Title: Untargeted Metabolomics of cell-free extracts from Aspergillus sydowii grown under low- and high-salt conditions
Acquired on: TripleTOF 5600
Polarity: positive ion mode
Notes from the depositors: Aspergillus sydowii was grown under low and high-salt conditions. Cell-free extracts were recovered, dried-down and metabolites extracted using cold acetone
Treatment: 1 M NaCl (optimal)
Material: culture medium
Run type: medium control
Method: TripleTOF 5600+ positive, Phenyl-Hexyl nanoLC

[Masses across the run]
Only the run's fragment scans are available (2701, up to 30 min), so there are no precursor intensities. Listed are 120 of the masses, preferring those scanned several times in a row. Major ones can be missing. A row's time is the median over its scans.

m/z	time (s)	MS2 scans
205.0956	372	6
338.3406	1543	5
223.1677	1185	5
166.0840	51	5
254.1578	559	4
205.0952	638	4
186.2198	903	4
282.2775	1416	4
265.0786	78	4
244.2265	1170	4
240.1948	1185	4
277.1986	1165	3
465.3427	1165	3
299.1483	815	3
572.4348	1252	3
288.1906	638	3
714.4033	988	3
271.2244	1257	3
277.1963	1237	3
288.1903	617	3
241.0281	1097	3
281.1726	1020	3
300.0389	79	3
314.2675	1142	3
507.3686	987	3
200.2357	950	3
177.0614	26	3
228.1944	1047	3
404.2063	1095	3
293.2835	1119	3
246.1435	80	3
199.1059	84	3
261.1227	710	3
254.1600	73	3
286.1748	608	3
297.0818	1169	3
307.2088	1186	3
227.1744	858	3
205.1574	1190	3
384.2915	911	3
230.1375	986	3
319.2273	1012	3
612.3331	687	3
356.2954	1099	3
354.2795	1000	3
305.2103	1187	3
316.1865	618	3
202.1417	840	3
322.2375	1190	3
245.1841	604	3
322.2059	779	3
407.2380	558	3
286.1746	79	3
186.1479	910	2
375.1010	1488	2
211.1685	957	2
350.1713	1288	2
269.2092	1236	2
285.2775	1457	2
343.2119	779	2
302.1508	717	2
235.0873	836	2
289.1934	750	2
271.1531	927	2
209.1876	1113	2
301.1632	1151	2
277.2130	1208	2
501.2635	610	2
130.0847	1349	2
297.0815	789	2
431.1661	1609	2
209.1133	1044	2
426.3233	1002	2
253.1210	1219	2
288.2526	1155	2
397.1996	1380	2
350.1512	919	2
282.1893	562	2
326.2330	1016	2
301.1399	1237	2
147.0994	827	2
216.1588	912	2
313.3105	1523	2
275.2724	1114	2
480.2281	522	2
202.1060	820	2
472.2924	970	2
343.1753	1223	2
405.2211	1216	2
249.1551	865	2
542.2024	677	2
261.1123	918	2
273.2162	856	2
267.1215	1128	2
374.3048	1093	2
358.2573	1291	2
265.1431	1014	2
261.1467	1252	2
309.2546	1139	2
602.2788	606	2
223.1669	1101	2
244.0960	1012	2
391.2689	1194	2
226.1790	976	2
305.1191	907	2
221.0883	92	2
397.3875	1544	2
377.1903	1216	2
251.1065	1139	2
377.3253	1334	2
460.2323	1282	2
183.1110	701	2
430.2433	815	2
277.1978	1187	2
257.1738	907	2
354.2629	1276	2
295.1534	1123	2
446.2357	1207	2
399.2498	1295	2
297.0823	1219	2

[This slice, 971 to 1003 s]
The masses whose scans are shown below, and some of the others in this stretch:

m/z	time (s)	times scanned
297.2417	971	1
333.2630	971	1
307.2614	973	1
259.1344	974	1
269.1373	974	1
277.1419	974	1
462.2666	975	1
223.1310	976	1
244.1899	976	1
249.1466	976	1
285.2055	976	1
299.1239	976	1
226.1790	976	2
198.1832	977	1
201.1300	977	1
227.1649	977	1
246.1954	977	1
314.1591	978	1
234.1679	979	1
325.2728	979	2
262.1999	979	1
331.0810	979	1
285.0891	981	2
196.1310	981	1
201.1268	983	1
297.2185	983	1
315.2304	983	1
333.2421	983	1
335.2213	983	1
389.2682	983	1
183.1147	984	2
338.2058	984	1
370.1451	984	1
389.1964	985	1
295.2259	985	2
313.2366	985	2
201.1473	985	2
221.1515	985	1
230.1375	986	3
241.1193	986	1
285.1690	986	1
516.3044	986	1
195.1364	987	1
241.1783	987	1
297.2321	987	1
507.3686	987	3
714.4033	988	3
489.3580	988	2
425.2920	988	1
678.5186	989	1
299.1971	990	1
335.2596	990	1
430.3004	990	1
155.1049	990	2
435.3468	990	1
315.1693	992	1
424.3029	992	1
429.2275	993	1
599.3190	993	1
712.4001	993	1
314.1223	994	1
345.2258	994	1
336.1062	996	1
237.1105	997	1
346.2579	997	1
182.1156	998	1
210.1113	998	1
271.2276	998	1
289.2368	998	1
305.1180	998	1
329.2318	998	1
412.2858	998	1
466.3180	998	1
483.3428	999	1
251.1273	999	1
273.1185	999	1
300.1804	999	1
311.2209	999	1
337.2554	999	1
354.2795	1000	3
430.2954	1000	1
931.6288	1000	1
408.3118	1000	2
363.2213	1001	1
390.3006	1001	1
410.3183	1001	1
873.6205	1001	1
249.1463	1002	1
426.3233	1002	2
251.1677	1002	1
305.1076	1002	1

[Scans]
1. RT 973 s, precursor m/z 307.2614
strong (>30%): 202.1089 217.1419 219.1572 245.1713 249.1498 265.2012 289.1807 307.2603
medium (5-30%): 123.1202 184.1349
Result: Tentative composition C20H35O2+. A better scan would help confirm this.

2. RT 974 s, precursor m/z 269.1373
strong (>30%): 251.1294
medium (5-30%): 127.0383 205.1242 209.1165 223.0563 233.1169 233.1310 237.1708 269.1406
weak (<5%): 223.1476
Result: C14H21O5+; most likely C14H20O5 as [M+H]+. No structure assigned.
Peak formulas, by exact mass:
- 127.0383 C6H7O3+
- 205.1242 C13H17O2+
- 209.1165 C12H17O3+
- 233.1169 C14H17O3+
- 251.1294 C14H19O4+
- 269.1406 precursor

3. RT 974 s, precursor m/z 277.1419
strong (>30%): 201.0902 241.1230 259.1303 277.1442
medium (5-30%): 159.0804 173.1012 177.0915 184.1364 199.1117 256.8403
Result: Tentative composition C16H21O4+.

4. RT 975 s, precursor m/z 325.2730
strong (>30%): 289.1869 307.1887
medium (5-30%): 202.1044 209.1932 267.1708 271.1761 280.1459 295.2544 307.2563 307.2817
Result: Tentative composition C20H37O3+. A better scan would help confirm this.

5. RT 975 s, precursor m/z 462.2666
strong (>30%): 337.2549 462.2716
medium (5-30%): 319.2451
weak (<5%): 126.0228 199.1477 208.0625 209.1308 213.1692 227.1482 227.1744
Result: Tentative composition C26H40NO4S+. A better scan would help confirm this.
Peak formulas, by exact mass:
- 126.0228 C2H8NO3S+
- 199.1477 C15H19+
- 213.1692 C13H25S+
- 227.1482 C13H23OS+
- 462.2716 precursor

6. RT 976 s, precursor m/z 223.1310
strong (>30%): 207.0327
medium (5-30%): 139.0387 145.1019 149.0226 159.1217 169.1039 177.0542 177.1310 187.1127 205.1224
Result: Tentative composition C13H19O3+. A better scan would help confirm this.

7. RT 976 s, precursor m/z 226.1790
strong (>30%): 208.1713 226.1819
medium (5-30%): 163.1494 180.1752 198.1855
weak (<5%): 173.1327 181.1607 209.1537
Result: The ion is C13H24NO2+.
Peak formulas, by exact mass:
- 163.1494 C12H19+
- 173.1327 C13H17+
- 180.1752 C12H22N+
- 181.1607 C12H21O+
- 198.1855 C12H24NO+
- 208.1713 C13H22NO+
- 209.1537 C13H21O2+
- 226.1819 precursor

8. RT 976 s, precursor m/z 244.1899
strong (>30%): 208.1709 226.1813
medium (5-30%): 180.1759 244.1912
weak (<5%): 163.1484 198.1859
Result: C13H26NO3+; most likely C13H25NO3 as [M+H]+. No structure assigned.
Possible structures for C13H25NO3 [M+H]+ (probability):
- 13-amino-13-oxotridecanoic acid, NC(=O)CCCCCCCCCCCC(=O)O (in silico): 8%
- N-Undecanoylglycine, CCCCCCCCCCC(=O)NCC(=O)O: 5%
- NCCCC(=O)CCCCCCCCC(=O)O (in silico): 4%
- something else: 83%
Peak formulas, by exact mass:
- 163.1484 C12H19+
- 180.1759 C12H22N+
- 208.1709 C13H22NO+
- 226.1813 C13H24NO2+
- 244.1912 precursor

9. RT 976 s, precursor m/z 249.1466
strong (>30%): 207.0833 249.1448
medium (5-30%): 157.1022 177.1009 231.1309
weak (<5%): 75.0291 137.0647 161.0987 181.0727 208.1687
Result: The ion is C13H22NaO3+. Another ion of the same compound would help confirm this.

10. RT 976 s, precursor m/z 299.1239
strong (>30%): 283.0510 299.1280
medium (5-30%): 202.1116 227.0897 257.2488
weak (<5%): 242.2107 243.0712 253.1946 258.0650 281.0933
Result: Tentative composition C16H20NaO4+. Another ion of the same compound would help confirm this.

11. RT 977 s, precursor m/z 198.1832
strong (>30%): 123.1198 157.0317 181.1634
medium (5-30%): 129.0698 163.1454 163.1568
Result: Tentative composition C12H24NO+. A better scan would help confirm this.

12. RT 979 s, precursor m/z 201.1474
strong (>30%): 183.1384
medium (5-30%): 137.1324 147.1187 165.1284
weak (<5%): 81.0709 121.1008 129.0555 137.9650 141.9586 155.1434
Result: Tentative composition C11H21O3+. A better scan would help confirm this.
Peak formulas, by exact mass:
- 121.1008 C9H13+
- 137.1324 C10H17+
- 147.1187 C11H15+
- 155.1434 C10H19O+
- 165.1284 C11H17O+
- 183.1384 C11H19O2+

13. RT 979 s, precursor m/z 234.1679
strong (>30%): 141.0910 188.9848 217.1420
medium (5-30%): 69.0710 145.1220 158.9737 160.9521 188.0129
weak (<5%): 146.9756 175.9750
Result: C11H24NO4+; most likely C11H20O4 as [M+NH4]+. No structure assigned. Likely class: Carboxylic acids and derivatives.
Possible structures for C11H20O4 [M+NH4]+ (probability):
- [3-(2-methoxyethoxy)-2,2-dimethylpropyl] prop-2-enoate, C=CC(=O)OCC(C)(C)COCCOC: 13%
- something else: 87%
Peak formulas, by exact mass:
- 69.0710 C5H9+
- 141.0910 C8H13O2+
- 145.1220 C8H17O2+
- 217.1420 C11H21O4+

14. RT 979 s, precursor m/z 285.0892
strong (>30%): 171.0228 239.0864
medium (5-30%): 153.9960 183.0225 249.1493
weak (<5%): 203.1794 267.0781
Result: C12H17N2O4S+; most likely C12H16N2O4S as [M+H]+. No structure assigned. Likely class: Carboxylic acids and derivatives.
Possible structures for C12H16N2O4S [M+H]+ (probability):
- CCC(C)C(NC(=O)c1cc(C(N)=O)cs1)C(=O)O: 19%
- 3-methyl-2-[(2-nitrophenyl)sulfanylamino]pentanoic acid, CCC(C)C(NSc1ccccc1[N+](=O)[O-])C(=O)O: 12%
- something else: 69%
Peak formulas, by exact mass:
- 153.9960 C6H4NO2S+
- 171.0228 C6H7N2O2S+
- 183.0225 C7H7N2O2S+
- 239.0864 C11H15N2O2S+
- 267.0781 C12H15N2O3S+

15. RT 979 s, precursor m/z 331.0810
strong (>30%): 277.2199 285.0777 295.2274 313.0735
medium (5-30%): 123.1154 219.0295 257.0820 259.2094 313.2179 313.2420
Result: The ion is C17H15O7+.
Peak formulas, by exact mass:
- 219.0295 C11H7O5+
- 257.0820 C15H13O4+
- 285.0777 C16H13O5+
- 313.0735 C17H13O6+

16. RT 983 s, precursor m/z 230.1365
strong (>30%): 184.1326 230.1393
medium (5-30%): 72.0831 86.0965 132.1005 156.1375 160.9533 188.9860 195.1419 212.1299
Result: C11H20NO4+; most likely C11H19NO4 as [M+H]+. No structure assigned. Likely class: Carboxylic acids and derivatives.
Peak formulas, by exact mass:
- 86.0965 C5H12N+
- 156.1375 C9H18NO+
- 184.1326 C10H18NO2+
- 212.1299 C11H18NO3+
- 230.1393 precursor

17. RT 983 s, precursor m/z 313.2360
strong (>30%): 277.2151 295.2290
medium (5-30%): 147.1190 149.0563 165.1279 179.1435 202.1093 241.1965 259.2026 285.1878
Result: The ion is C18H33O4+. Another ion of the same compound would help confirm this.
Peak formulas, by exact mass:
- 147.1190 C11H15+
- 165.1279 C11H17O+
- 179.1435 C12H19O+
- 241.1965 C18H25+
- 277.2151 C18H29O2+
- 295.2290 C18H31O3+

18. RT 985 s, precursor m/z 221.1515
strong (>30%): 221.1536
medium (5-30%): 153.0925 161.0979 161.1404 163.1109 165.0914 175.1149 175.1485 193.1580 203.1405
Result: The ion is C12H22NaO2+. Another ion of the same compound would help confirm this.
Peak formulas, by exact mass:
- 165.0914 C8H14NaO2+
- 193.1580 C11H22NaO+
- 203.1405 C12H20NaO+
- 221.1536 precursor

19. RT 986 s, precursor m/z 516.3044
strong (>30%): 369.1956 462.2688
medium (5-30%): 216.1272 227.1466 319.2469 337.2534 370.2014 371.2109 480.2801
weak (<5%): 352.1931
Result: Tentatively Taurocholic acid, CC(CCC(=O)NCCS(=O)(=O)O)C1CCC2C3C(O)CC4CC(O)CCC4(C)C3CC(O)C12C or a related isomer (C26H45NO7S, [M+H]+).
Possible structures for C26H45NO7S [M+H]+ (probability):
- Taurocholic acid, CC(CCC(=O)NCCS(=O)(=O)O)C1CCC2C3C(O)CC4CC(O)CCC4(C)C3CC(O)C12C: 5%
- taurohyocholic acid, CC(CCC(=O)NCCS(=O)(=O)O)C1CCC2C3C(O)C(O)C4CC(O)CCC4(C)C3CCC12C: 5%
- CC(CCC(=O)NCCS(=O)(=O)O)C1CCC2C3(O)CCC4CC(O)CCC4(C)C3CC(O)C12C: 3%
- something else: 87%
Peak formulas, by exact mass:
- 337.2534 C24H33O+
- 462.2688 C26H40NO4S+
- 480.2801 C26H42NO5S+

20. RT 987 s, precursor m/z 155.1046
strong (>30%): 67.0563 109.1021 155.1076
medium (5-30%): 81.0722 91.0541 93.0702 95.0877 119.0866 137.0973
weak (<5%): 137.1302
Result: C9H15O2+; most likely C9H14O2 as [M+H]+. No structure assigned.
Peak formulas, by exact mass:
- 67.0563 C5H7+
- 81.0722 C6H9+
- 91.0541 C7H7+
- 93.0702 C7H9+
- 95.0877 C7H11+
- 109.1021 C8H13+
- 119.0866 C9H11+
- 137.0973 C9H13O+
- 155.1076 precursor

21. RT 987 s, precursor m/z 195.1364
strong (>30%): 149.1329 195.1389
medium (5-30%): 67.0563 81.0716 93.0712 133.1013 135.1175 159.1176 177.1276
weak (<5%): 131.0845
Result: The ion is C12H19O2+.
Peak formulas, by exact mass:
- 67.0563 C5H7+
- 81.0716 C6H9+
- 93.0712 C7H9+
- 131.0845 C10H11+
- 133.1013 C10H13+
- 135.1175 C10H15+
- 149.1329 C11H17+
- 159.1176 C12H15+
- 177.1276 C12H17O+
- 195.1389 precursor

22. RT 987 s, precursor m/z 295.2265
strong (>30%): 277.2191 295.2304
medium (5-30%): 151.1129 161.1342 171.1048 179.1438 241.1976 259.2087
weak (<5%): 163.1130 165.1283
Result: C18H31O3+; most likely C18H30O3 as [M+H]+. No structure assigned.
Peak formulas, by exact mass:
- 151.1129 C10H15O+
- 161.1342 C12H17+
- 163.1130 C11H15O+
- 165.1283 C11H17O+
- 179.1438 C12H19O+
- 241.1976 C18H25+
- 259.2087 C18H27O+
- 277.2191 C18H29O2+
- 295.2304 precursor

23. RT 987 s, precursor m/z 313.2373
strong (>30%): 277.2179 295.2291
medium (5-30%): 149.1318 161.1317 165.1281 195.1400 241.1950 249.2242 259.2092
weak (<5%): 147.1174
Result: The ion is C18H33O4+.
Peak formulas, by exact mass:
- 147.1174 C11H15+
- 149.1318 C11H17+
- 161.1317 C12H17+
- 165.1281 C11H17O+
- 195.1400 C12H19O2+
- 241.1950 C18H25+
- 249.2242 C17H29O+
- 259.2092 C18H27O+
- 277.2179 C18H29O2+
- 295.2291 C18H31O3+

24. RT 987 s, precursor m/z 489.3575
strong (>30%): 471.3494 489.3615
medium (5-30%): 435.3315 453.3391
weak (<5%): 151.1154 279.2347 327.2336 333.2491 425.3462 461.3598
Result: The ion is C30H49O5+.
Peak formulas, by exact mass:
- 279.2347 C18H31O2+
- 327.2336 C22H31O2+
- 425.3462 C29H45O2+
- 435.3315 C30H43O2+
- 453.3391 C30H45O3+
- 461.3598 C29H49O4+
- 471.3494 C30H47O4+
- 489.3615 precursor

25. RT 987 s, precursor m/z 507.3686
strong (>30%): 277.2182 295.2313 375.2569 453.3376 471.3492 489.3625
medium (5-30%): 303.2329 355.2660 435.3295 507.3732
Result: Tentative composition C30H51O6+.
Peak formulas, by exact mass:
- 277.2182 C18H29O2+
- 295.2313 C18H31O3+
- 303.2329 C20H31O2+
- 375.2569 C23H35O4+
- 435.3295 C30H43O2+
- 453.3376 C30H45O3+
- 471.3492 C30H47O4+
- 489.3625 C30H49O5+
- 507.3732 precursor

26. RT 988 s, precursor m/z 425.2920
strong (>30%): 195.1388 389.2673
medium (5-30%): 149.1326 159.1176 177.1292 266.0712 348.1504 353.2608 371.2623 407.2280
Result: Tentative composition C24H41O6+.
Peak formulas, by exact mass:
- 149.1326 C11H17+
- 159.1176 C12H15+
- 177.1292 C12H17O+
- 195.1388 C12H19O2+
- 371.2623 C24H35O3+
- 389.2673 C24H37O4+

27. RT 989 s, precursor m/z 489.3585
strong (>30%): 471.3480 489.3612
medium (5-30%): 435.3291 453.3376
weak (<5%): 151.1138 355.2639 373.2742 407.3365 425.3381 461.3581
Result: The ion is C30H49O5+.
Peak formulas, by exact mass:
- 151.1138 C10H15O+
- 355.2639 C24H35O2+
- 373.2742 C24H37O3+
- 407.3365 C29H43O+
- 435.3291 C30H43O2+
- 453.3376 C30H45O3+
- 471.3480 C30H47O4+
- 489.3612 precursor

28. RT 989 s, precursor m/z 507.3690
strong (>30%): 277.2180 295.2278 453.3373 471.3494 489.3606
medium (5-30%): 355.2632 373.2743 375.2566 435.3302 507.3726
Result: Tentative composition C30H51O6+.
Peak formulas, by exact mass:
- 277.2180 C18H29O2+
- 295.2278 C18H31O3+
- 373.2743 C24H37O3+
- 375.2566 C23H35O4+
- 435.3302 C30H43O2+
- 453.3373 C30H45O3+
- 471.3494 C30H47O4+
- 489.3606 C30H49O5+
- 507.3726 precursor

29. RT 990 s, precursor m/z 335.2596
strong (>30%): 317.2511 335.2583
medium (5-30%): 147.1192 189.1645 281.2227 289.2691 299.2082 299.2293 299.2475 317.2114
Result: Tentative composition C21H35O3+. Another ion of the same compound would help confirm this.
Peak formulas, by exact mass:
- 147.1192 C11H15+
- 189.1645 C14H21+
- 317.2511 C21H33O2+
- 335.2583 precursor

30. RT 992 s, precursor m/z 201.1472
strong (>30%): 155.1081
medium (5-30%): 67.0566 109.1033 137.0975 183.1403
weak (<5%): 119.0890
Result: C11H21O3+; most likely C11H20O3 as [M+H]+. No structure assigned.
Peak formulas, by exact mass:
- 109.1033 C8H13+
- 137.0975 C9H13O+
- 155.1081 C9H15O2+
- 183.1403 C11H19O2+

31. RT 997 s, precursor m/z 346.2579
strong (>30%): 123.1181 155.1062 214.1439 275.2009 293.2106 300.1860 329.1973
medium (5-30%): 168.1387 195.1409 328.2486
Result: Tentative composition C18H36NO5+.
Peak formulas, by exact mass:
- 123.1181 C9H15+
- 155.1062 C9H15O2+
- 168.1387 C10H18NO+
- 214.1439 C11H20NO3+
- 275.2009 C18H27O2+
- 293.2106 C18H29O3+
- 328.2486 C18H34NO4+

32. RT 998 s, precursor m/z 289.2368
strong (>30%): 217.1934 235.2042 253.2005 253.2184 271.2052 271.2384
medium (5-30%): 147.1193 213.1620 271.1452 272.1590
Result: Tentative composition C16H33O4+.

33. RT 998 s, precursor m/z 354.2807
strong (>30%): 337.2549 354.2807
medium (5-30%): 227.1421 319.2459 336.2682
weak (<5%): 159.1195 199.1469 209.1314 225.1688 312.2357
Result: C24H36NO+; most likely C24H39NO3 as [M+H-2H2O]+. No structure assigned. Likely class: Steroids and steroid derivatives.
Possible structures for C24H39NO3 [M+H-2H2O]+ (probability):
- CC(CCC(N)=O)C1CCC2=C3CCC4CC(O)CCC4(C)C3CC(O)C21C: 22%
- CC(CCC(N)=O)C1CCC2C3C(=O)CC4CC(O)CCC4(C)C3CCC12C: 9%
- something else: 69%
Peak formulas, by exact mass:
- 159.1195 C12H15+
- 209.1314 C16H17+
- 227.1421 C16H19O+
- 319.2459 C24H31+
- 336.2682 C24H34N+
- 337.2549 C24H33O+
- 354.2807 precursor

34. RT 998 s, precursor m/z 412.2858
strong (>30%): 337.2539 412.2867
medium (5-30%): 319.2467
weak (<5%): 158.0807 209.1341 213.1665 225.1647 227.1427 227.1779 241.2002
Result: The ion is C26H38NO3+. Likely class: Steroids and steroid derivatives. Possibly formed in the source.
Peak formulas, by exact mass:
- 158.0807 C7H12NO3+
- 209.1341 C16H17+
- 213.1665 C16H21+
- 225.1647 C17H21+
- 227.1427 C16H19O+
- 227.1779 C17H23+
- 319.2467 C24H31+
- 337.2539 C24H33O+
- 412.2867 precursor

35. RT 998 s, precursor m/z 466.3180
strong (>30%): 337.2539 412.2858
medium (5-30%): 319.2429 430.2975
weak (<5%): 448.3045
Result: Likely glycocholic acid, CC(CCC(=O)NCC(=O)O)C1CCC2C3C(O)CC4CC(O)CCC4(C)C3CC(O)C12C (C26H43NO6, [M+H]+).
Possible structures for C26H43NO6 [M+H]+ (probability):
- glycocholic acid, CC(CCC(=O)NCC(=O)O)C1CCC2C3C(O)CC4CC(O)CCC4(C)C3CC(O)C12C: 72%
- CC(CCC(=O)NCC(=O)O)C1CCC2C3(O)CCC4CC(O)CCC4(C)C3CC(O)C12C: 6%
- something else: 22%
Peak formulas, by exact mass:
- 319.2429 C24H31+
- 337.2539 C24H33O+
- 412.2858 C26H38NO3+
- 430.2975 C26H40NO4+

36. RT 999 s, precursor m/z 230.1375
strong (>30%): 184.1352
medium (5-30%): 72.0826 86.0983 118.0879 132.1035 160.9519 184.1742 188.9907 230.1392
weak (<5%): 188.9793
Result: C11H20NO4+; most likely C11H19NO4 as [M+H]+. No structure assigned. Likely class: Carboxylic acids and derivatives.
Peak formulas, by exact mass:
- 72.0826 C4H10N+
- 86.0983 C5H12N+
- 118.0879 C5H12NO2+
- 132.1035 C6H14NO2+
- 184.1352 C10H18NO2+
- 230.1392 precursor

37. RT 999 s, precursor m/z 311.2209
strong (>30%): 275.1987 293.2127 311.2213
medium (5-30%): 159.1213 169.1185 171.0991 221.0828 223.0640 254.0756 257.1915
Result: C18H31O4+; most likely C18H30O4 as [M+H]+. No structure assigned.
Peak formulas, by exact mass:
- 257.1915 C18H25O+
- 275.1987 C18H27O2+
- 293.2127 C18H29O3+
- 311.2213 precursor

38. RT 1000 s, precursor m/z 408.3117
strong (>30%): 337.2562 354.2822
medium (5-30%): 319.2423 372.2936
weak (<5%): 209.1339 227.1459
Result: [M+H]+ of C24H41NO4; best candidate, uncertain: CC(CCC(N)=O)C1CCC2C3C(O)CC4CC(O)CCC4(C)C3CC(O)C12C. Likely class: Steroids and steroid derivatives.
Possible structures for C24H41NO4 [M+H]+ (probability):
- CC(CCC(N)=O)C1CCC2C3C(O)CC4CC(O)CCC4(C)C3CC(O)C12C: 56%
- CC(CCC(=O)O)C1CCC2C3C(O)CC4CC(N)CCC4(C)C3CC(O)C12C: 6%
- something else: 38%
Peak formulas, by exact mass:
- 319.2423 C24H31+
- 337.2562 C24H33O+
- 354.2822 C24H36NO+
- 372.2936 C24H38NO2+

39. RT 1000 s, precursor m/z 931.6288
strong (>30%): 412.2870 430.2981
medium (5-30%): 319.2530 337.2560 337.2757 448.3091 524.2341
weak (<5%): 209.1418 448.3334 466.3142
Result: Elutes with scan 35, and together they fit one molecule, C26H43NO6, as [M+H]+ there and [2M+H]+ here. So this ion is probably C52H87N2O12+.
Peak formulas, by exact mass:
- 337.2560 C24H33O+
- 337.2757 C21H37O3+
- 412.2870 C26H38NO3+
- 430.2981 C26H40NO4+
- 448.3091 C26H42NO5+
- 448.3334 C23H46NO7+

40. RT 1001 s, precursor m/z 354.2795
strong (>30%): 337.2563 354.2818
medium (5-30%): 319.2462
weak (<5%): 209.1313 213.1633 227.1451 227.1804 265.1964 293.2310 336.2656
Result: C24H36NO+; most likely C24H39NO3 as [M+H-2H2O]+. No structure assigned. Likely class: Steroids and steroid derivatives. A better scan would help confirm this.
Possible structures for C24H39NO3 [M+H-2H2O]+ (probability):
- CC(CCC(N)=O)C1CCC2=C3CCC4CC(O)CCC4(C)C3CC(O)C21C: 19%
- CC(CCC(N)=O)C1CCC2C3C(=O)CC4CC(O)CCC4(C)C3CCC12C: 8%
- something else: 73%
Peak formulas, by exact mass:
- 209.1313 C16H17+
- 213.1633 C16H21+
- 227.1451 C16H19O+
- 227.1804 C17H23+
- 265.1964 C20H25+
- 293.2310 C22H29+
- 319.2462 C24H31+
- 337.2563 C24H33O+
- 354.2818 precursor

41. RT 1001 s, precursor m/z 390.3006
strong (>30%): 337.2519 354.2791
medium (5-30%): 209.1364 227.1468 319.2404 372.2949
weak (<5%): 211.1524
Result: Elutes with scan 38, and together they fit one molecule, C24H41NO4, as [M+H]+ there and [M+H-H2O]+ here. The ion is then C24H40NO3+.
Peak formulas, by exact mass:
- 319.2404 C24H31+
- 337.2519 C24H33O+
- 354.2791 C24H36NO+
- 372.2949 C24H38NO2+

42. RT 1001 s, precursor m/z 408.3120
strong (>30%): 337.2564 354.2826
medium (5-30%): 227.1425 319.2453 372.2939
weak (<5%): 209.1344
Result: [M+H]+ of C24H41NO4; best candidate, uncertain: CC(CCC(N)=O)C1CCC2C3C(O)CC4CC(O)CCC4(C)C3CC(O)C12C. Likely class: Steroids and steroid derivatives.
Possible structures for C24H41NO4 [M+H]+ (probability):
- CC(CCC(N)=O)C1CCC2C3C(O)CC4CC(O)CCC4(C)C3CC(O)C12C: 56%
- CC(CCC(=O)O)C1CCC2C3C(O)CC4CC(N)CCC4(C)C3CC(O)C12C: 6%
- something else: 38%
Peak formulas, by exact mass:
- 319.2453 C24H31+
- 337.2564 C24H33O+
- 354.2826 C24H36NO+
- 372.2939 C24H38NO2+

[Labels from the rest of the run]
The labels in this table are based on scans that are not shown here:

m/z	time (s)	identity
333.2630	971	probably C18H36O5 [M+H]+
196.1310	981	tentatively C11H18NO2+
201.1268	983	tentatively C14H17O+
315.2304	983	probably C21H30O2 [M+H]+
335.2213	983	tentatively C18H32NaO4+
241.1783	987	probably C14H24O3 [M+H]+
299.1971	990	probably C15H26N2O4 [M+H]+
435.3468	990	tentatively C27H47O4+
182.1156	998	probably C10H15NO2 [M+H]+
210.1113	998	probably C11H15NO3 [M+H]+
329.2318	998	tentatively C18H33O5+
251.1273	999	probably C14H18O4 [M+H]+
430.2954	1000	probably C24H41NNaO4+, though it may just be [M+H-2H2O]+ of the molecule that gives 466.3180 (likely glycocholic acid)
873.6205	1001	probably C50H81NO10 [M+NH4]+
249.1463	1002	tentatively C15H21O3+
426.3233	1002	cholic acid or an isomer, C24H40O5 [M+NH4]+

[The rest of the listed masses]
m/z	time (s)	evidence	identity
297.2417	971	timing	probably [M+H-2H2O]+ of the molecule that gives 333.2630 (C18H36O5)
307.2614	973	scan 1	tentatively C20H35O2+
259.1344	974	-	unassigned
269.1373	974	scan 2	probably C14H20O5 [M+H]+
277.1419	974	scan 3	tentatively C16H21O4+
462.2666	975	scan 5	tentatively C26H40NO4S+
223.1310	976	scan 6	tentatively C13H19O3+
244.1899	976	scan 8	probably C13H25NO3 [M+H]+
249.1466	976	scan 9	probably C13H22NaO3+
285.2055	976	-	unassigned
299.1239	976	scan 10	tentatively C16H20NaO4+
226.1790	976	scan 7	C13H24NO2+
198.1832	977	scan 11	tentatively C12H24NO+
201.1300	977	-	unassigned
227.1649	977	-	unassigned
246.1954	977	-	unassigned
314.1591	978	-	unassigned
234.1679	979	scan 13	probably C11H20O4 [M+NH4]+
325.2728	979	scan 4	tentatively C20H37O3+
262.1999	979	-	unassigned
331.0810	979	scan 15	C17H15O7+
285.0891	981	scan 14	probably C12H16N2O4S [M+H]+
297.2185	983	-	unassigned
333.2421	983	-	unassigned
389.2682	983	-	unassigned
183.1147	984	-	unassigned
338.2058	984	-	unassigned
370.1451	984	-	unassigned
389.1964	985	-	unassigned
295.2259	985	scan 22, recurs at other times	probably C18H30O3 [M+H]+ (perhaps background, or a peak's tail)
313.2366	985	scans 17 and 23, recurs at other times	probably C18H33O4+ (perhaps background, or a peak's tail)
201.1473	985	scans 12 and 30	probably C11H20O3 [M+H]+
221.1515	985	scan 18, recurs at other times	probably C12H22NaO2+ (perhaps background, or a peak's tail)
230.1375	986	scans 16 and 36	probably C11H19NO4 [M+H]+
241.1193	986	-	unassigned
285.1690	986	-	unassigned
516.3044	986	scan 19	tentatively Taurocholic acid or an isomer, C26H45NO7S [M+H]+
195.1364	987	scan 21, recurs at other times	C12H19O2+ (perhaps background, or a peak's tail)
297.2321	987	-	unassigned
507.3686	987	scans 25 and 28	tentatively C30H51O6+
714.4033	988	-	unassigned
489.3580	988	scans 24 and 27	C30H49O5+
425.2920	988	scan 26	tentatively C24H41O6+
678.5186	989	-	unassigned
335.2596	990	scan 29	tentatively C21H35O3+
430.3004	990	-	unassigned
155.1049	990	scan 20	probably C9H14O2 [M+H]+
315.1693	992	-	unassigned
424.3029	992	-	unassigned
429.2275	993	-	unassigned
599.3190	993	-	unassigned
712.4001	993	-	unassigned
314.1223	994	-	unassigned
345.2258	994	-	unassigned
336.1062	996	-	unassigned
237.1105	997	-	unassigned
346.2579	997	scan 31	tentatively C18H36NO5+
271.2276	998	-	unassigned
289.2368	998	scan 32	tentatively C16H33O4+
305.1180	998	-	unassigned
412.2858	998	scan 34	C26H38NO3+
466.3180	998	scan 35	likely glycocholic acid, C26H43NO6 [M+H]+
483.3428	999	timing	probably [M+NH4]+ of the molecule that gives 466.3180 (likely glycocholic acid)
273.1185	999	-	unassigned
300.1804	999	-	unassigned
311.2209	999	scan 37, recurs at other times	probably C18H30O4 [M+H]+ (perhaps background, or a peak's tail)
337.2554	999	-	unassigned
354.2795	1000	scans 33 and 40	probably C24H39NO3 [M+H-2H2O]+
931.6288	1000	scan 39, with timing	probably [2M+H]+ of the molecule that gives 466.3180 (likely glycocholic acid)
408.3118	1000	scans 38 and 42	tentatively CC(CCC(N)=O)C1CCC2C3C(O)CC4CC(O)CCC4(C)C3CC(O)C12C, C24H41NO4 [M+H]+
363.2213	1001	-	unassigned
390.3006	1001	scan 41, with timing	probably [M+H-H2O]+ of the molecule that gives 408.3118 (C24H41NO4)
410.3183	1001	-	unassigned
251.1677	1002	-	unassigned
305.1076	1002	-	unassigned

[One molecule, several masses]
- At 971 s, 2 masses probably come from one molecule, C18H36O5: 333.2630 [M+H]+ and 297.2417 [M+H-2H2O]+.
- At 998 s, 3 masses probably come from one molecule, likely glycocholic acid (C26H43NO6): 466.3180 [M+H]+, 483.3428 [M+NH4]+ and 931.6288 [2M+H]+.
- At 1000 s, 2 masses probably come from one molecule, tentatively CC(CCC(N)=O)C1CCC2C3C(O)CC4CC(O)CCC4(C)C3CC(O)C12C (C24H41NO4): 408.3118 [M+H]+ and 390.3006 [M+H-H2O]+.